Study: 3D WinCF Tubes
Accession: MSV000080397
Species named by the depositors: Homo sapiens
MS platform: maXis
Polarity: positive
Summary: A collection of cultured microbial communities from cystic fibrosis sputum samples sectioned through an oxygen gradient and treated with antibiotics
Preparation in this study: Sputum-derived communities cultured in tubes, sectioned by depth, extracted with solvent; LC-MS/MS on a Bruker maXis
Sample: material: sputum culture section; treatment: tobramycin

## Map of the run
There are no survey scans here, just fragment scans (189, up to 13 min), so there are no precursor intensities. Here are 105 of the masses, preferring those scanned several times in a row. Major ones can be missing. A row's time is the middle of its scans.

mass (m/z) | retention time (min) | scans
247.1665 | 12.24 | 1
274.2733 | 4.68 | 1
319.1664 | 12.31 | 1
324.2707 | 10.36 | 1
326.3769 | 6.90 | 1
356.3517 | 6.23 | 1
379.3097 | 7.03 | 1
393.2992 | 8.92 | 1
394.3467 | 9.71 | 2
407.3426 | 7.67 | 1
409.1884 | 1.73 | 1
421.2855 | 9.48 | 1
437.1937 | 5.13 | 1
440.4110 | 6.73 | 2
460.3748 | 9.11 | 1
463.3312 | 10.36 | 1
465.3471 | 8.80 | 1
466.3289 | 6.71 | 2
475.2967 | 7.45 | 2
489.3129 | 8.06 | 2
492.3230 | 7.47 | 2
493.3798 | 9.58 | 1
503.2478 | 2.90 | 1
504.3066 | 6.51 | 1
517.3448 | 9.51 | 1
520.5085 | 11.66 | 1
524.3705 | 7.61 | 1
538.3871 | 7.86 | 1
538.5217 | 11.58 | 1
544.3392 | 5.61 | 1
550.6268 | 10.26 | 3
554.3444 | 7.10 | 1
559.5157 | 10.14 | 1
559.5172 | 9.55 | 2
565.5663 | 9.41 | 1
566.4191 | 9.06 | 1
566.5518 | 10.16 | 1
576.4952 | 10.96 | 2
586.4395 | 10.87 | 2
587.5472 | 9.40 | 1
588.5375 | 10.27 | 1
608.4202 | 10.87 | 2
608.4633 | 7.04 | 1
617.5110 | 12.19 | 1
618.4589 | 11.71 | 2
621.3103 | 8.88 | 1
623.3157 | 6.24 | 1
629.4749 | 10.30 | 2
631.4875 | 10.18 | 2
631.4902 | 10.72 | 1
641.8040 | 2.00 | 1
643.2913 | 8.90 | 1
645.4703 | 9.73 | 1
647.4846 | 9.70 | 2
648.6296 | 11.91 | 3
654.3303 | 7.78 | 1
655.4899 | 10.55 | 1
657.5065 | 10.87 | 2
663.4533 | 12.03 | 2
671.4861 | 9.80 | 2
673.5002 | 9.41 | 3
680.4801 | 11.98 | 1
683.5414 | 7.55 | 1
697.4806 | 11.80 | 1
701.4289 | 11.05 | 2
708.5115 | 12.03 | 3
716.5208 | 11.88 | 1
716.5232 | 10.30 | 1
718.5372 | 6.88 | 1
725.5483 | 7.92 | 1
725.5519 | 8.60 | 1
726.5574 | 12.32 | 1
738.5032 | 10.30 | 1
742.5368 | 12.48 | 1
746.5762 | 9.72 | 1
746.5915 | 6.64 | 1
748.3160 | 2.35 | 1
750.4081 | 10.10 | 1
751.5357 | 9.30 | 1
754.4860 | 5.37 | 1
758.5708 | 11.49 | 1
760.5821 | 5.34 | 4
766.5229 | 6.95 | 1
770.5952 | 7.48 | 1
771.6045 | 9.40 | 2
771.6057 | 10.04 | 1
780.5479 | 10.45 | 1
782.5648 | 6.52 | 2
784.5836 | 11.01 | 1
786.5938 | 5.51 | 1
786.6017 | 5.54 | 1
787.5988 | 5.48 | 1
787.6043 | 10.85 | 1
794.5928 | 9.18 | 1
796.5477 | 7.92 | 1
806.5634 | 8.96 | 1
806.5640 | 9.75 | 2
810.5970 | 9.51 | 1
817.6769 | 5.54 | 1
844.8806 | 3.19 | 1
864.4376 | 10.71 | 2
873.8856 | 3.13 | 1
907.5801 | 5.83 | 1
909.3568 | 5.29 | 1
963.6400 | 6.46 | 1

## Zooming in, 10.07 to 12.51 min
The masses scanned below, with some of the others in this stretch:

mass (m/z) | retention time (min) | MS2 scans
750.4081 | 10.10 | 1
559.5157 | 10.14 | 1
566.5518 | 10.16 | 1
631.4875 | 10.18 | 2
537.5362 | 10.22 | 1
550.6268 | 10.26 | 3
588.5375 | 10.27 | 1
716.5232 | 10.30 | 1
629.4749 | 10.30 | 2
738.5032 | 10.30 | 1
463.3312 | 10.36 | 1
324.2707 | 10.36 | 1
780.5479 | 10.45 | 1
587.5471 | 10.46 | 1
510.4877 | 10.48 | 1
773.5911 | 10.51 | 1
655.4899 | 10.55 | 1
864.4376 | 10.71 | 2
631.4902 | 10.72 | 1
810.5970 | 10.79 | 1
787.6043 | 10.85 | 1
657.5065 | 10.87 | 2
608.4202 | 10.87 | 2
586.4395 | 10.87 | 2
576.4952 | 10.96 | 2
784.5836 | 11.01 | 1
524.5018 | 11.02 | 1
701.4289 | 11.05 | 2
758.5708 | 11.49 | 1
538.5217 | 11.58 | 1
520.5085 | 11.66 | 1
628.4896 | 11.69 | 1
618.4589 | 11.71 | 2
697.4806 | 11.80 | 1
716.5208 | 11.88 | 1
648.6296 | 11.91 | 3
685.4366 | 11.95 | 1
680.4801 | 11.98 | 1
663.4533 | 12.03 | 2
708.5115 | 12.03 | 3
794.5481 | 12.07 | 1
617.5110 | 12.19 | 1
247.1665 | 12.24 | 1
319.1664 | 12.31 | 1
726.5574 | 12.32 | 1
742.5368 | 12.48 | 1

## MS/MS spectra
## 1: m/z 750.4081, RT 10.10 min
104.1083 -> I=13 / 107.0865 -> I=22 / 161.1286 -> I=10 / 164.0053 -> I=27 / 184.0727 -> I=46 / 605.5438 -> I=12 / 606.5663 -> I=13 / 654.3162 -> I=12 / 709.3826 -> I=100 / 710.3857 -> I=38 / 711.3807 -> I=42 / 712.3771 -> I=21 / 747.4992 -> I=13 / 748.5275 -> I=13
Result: Low-mass fragments fit 107.0865 C8H11+.

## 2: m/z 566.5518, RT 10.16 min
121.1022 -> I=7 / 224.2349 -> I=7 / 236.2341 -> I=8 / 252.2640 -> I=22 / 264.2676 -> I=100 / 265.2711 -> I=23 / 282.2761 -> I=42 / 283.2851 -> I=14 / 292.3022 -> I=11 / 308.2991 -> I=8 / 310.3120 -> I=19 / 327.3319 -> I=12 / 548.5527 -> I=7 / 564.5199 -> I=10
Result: Cer 18:1;O2/18:0, C36H71NO3, [M+H]+; ceramide by its class-specific fragments. Double-bond positions are not determined.
Assigned peaks: m/z 224.2349 C15H30N+; m/z 264.2676 C18H34N+; m/z 282.2761 C18H36NO+; m/z 310.3120 C20H40NO+

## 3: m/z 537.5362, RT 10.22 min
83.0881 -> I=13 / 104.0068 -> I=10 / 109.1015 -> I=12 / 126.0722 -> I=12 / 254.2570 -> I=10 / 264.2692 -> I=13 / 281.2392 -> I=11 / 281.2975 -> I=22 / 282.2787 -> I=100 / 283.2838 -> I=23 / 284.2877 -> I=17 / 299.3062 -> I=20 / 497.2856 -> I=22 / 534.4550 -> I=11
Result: Ion formula probably C34H69N2O2+.

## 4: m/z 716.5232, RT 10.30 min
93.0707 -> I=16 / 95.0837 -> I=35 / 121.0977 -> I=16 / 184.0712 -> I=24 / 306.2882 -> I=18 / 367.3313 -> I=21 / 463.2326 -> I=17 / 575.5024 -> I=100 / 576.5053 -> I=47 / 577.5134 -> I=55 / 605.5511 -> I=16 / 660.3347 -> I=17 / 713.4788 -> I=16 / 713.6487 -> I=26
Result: The ion is C39H75NO8P+.

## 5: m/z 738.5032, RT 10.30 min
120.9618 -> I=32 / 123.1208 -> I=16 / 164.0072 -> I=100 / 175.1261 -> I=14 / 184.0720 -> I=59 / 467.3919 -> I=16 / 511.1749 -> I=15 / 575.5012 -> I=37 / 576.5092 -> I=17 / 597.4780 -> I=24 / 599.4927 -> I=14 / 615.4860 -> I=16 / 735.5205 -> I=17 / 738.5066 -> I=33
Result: Ion formula probably C39H74NNaO8P+. Estimated probability 0.58. Likely class: Glycerophospholipids.
Assigned peaks: m/z 164.0072 C2H8NNaO4P+; m/z 738.5066 precursor

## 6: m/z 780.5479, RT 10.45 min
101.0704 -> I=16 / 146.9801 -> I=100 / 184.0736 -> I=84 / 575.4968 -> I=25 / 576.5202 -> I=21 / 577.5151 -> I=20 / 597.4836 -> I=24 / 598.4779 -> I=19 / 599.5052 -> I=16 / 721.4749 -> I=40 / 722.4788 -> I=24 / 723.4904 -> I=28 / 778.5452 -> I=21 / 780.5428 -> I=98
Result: Precursor loses C3H9N to 721.4749. Low-mass fragments fit 101.0704 C4H9N2O+.

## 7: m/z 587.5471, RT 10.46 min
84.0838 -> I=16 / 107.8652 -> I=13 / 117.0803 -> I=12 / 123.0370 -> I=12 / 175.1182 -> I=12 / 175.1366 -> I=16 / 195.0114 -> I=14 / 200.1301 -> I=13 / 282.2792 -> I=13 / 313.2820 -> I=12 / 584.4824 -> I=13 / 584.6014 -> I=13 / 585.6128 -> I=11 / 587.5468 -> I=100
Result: Ion formula probably C36H72N2NaO2+. This ion alone may not settle the call.

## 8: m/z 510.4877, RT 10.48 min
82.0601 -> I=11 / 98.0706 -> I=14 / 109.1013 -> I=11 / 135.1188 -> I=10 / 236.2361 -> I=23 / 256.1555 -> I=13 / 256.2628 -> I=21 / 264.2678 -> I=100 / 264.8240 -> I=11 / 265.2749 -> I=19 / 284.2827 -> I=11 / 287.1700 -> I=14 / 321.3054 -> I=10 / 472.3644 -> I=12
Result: Probably Cer 32:1;O2, C32H63NO3, as [M+H]+. Estimated probability 0.75.
Assigned peaks: m/z 109.1013 C8H13+; m/z 236.2361 C16H30N+; m/z 256.2628 C16H34NO+; m/z 264.2678 C18H34N+

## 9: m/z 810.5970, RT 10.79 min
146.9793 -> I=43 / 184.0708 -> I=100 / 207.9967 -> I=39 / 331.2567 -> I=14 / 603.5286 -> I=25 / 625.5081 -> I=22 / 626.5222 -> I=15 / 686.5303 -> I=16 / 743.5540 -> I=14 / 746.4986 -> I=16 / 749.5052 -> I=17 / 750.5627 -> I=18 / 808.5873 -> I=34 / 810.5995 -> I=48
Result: Probably PC 38:4, C46H84NO8P, as [M+H]+.

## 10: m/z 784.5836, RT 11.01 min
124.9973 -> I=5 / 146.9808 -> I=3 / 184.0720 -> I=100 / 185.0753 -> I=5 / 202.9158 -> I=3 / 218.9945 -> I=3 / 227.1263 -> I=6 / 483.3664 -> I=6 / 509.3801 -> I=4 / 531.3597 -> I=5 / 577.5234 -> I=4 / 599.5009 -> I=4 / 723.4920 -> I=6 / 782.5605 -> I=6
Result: C44H83NO8P+; most likely C44H82NO8P as [M+H]+. No structure assigned. Estimated probability 0.98. Likely class: Glycerophospholipids.
Assigned peaks: m/z 227.1263 C12H19O4+; m/z 599.5009 C39H67O4+

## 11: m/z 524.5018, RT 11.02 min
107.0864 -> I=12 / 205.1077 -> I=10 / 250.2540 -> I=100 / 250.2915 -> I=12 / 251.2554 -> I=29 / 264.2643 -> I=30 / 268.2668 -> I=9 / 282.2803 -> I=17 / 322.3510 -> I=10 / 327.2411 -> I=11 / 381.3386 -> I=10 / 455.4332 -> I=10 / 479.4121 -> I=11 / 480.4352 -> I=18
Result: Tentatively the lipid Cer 33:1;O2 (C33H65NO3, [M+H]+). Estimated probability 0.58.
Assigned peaks: m/z 107.0864 C8H11+; m/z 250.2540 C17H32N+; m/z 282.2803 C18H36NO+

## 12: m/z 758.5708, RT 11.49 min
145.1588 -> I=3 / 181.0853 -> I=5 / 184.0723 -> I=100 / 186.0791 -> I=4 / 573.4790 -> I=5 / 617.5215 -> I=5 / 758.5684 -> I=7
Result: C42H81NO8P+; most likely C42H80NO8P as [M+H]+. No structure assigned. Estimated probability 0.99. Likely class: Glycerophospholipids.
Assigned peaks: m/z 181.0853 C10H13O3+; m/z 617.5215 C36H74O5P+ (loss of C6H7NO3); m/z 758.5684 precursor

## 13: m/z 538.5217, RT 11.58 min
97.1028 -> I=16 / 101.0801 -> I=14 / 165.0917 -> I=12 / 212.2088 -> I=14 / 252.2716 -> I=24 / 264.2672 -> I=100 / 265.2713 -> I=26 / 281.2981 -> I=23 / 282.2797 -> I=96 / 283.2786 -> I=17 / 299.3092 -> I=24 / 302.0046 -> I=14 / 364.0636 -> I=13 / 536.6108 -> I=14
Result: Lipid: Cer 18:1;O2/16:0 (C34H67NO3, [M+H]+). Double-bond positions are not determined.
Assigned peaks: m/z 165.0917 C10H13O2+; m/z 264.2672 C18H34N+; m/z 282.2797 C18H36NO+

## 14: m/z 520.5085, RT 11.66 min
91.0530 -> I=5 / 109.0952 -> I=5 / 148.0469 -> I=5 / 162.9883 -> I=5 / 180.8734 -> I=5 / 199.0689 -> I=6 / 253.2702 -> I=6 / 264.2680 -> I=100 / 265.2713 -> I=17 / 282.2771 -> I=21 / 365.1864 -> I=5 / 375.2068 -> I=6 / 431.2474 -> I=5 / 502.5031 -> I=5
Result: The fragments point to ceramide: Cer 18:1;O2/16:0, C34H67NO3, [M+H-H2O]+. Double-bond positions are not determined.
Assigned peaks: m/z 91.0530 C7H7+; m/z 264.2680 C18H34N+; m/z 282.2771 C18H36NO+

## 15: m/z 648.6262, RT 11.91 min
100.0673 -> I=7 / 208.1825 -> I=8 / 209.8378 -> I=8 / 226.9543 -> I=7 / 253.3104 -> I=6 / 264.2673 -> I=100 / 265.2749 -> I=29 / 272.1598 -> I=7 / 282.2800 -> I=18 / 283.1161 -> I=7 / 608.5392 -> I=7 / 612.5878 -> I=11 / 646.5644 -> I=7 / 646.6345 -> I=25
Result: Level 3: Cer 18:1;O2/24:1 | C42H81NO3 | [M+H]+.
Assigned peaks: m/z 264.2673 C18H34N+; m/z 282.2800 C18H36NO+

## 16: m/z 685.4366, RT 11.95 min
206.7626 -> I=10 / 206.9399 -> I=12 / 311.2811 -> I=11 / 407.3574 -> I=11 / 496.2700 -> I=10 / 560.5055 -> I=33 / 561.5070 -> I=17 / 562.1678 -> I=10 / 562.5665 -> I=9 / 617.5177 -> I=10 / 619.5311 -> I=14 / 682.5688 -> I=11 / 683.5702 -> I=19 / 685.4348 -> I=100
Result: The ion is C42H63NaO4P+. This ion alone may not settle the call.

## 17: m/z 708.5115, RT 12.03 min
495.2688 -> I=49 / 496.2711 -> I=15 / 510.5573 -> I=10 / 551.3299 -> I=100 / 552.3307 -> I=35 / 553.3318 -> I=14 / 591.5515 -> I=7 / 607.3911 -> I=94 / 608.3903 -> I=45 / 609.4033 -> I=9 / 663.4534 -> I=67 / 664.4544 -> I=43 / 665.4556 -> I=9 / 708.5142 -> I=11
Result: Precursor loses C2H7N to 663.4534. Formula candidates: C37H75NO9P+, score 0.11.

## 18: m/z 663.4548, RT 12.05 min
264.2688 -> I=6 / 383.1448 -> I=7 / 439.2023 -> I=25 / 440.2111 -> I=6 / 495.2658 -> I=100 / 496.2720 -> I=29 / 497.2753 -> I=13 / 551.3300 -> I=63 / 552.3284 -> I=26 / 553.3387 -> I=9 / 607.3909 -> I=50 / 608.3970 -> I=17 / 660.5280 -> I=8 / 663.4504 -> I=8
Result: Formula C42H63O4P, ion [M+H]+. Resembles Tris(2,4-di-tert-butylphenyl)phosphate (CC(C)(C)c1ccc(OP(=O)(Oc2ccc(C(C)(C)C)cc2C(C)(C)C)Oc2ccc(C(C)(C)C)cc2C(C)(C)C)c(C(C)(C)C)c1) but not peak for peak; possibly an isomer. Belongs to Organic phosphoric acids and derivatives.
Assigned peaks: m/z 439.2023 C26H32O4P+; m/z 495.2658 C30H40O4P+ (loss of C12H24); m/z 551.3300 C34H48O4P+ (loss of C8H16); m/z 553.3387 C34H50O4P+ (loss of C8H14); m/z 607.3909 C38H56O4P+ (loss of C4H8); m/z 663.4504 precursor

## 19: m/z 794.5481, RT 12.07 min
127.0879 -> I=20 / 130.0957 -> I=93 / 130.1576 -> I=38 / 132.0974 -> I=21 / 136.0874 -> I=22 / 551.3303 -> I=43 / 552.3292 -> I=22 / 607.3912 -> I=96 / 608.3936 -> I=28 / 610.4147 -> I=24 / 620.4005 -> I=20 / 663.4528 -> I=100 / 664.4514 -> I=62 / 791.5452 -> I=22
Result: Low-mass fragments fit 130.1576 C8H20N+, 130.0957 C5H12N3O+.

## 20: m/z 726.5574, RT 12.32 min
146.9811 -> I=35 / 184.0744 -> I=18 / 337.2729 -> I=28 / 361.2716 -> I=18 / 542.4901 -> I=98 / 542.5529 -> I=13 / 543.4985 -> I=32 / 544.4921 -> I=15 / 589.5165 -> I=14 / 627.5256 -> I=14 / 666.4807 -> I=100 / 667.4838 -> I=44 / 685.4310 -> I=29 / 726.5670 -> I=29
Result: Not annotated.

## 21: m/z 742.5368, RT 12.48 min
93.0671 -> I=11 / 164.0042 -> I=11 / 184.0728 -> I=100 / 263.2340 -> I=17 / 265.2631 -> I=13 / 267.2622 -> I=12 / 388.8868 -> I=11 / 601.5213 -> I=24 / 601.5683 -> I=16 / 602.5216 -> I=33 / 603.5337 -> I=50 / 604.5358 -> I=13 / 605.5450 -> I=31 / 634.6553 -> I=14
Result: The ion is C41H77NO8P+. Estimated probability 0.99. Likely class: Glycerophospholipids.
Assigned peaks: m/z 263.2340 C18H31O+; m/z 601.5213 C39H69O4+ (loss of C2H8NO4P); m/z 602.5216 C35H73NO4P+ (loss of C6H4O4); m/z 603.5337 C39H71O4+ (loss of C2H6NO4P)

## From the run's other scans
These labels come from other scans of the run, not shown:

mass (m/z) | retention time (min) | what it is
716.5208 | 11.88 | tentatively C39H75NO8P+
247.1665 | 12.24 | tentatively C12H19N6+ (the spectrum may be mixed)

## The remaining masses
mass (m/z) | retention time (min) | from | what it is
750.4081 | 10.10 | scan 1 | not assigned
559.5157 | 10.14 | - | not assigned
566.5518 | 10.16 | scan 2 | Cer 18:1;O2/18:0, C36H71NO3 [M+H]+
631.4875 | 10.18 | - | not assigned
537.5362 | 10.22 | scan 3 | tentatively C34H69N2O2+
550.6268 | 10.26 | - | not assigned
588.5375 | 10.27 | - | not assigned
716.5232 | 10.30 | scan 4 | probably C39H75NO8P+
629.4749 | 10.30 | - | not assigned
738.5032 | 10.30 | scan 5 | tentatively C39H74NNaO8P+
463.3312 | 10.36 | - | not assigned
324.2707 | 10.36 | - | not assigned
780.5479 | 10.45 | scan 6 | not assigned
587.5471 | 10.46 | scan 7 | tentatively C36H72N2NaO2+
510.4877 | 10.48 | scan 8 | likely Cer 32:1;O2, C32H63NO3 [M+H]+
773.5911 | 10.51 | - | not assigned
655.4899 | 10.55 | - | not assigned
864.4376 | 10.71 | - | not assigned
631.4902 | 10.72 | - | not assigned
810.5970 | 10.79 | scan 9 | likely PC 38:4, C46H84NO8P [M+H]+
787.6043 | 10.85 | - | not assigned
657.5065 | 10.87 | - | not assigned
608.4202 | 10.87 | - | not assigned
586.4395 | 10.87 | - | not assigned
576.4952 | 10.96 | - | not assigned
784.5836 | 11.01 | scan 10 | probably C44H82NO8P [M+H]+
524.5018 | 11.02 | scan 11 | tentatively Cer 33:1;O2, C33H65NO3 [M+H]+
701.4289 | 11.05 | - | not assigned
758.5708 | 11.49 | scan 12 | probably C42H80NO8P [M+H]+
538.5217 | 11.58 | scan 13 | Cer 18:1;O2/16:0, C34H67NO3 [M+H]+
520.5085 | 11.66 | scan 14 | Cer 18:1;O2/16:0, C34H67NO3 [M+H-H2O]+
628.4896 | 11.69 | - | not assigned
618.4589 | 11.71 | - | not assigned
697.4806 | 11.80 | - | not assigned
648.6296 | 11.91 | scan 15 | Cer 18:1;O2/24:1, C42H81NO3 [M+H]+
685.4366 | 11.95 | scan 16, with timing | probably [M+Na]+ of the molecule that gives 663.4533 (tentatively Tris(2,4-di-tert-butylphenyl)phosphate or an isomer), usually a lab contaminant
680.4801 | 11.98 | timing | probably [M+NH4]+ of the molecule that gives 663.4533 (tentatively Tris(2,4-di-tert-butylphenyl)phosphate or an isomer), usually a lab contaminant
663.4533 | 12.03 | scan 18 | tentatively Tris(2,4-di-tert-butylphenyl)phosphate or an isomer, C42H63O4P [M+H]+, usually a lab contaminant
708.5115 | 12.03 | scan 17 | not assigned
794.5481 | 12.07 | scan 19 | not assigned
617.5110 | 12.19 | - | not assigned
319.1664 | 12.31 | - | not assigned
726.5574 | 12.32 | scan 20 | not assigned
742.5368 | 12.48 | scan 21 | C41H77NO8P+

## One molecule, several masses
- At 12.03 min, 3 masses probably come from one molecule, tentatively Tris(2,4-di-tert-butylphenyl)phosphate or an isomer (C42H63O4P), usually a lab contaminant: 663.4533 [M+H]+, 685.4366 [M+Na]+ and 680.4801 [M+NH4]+.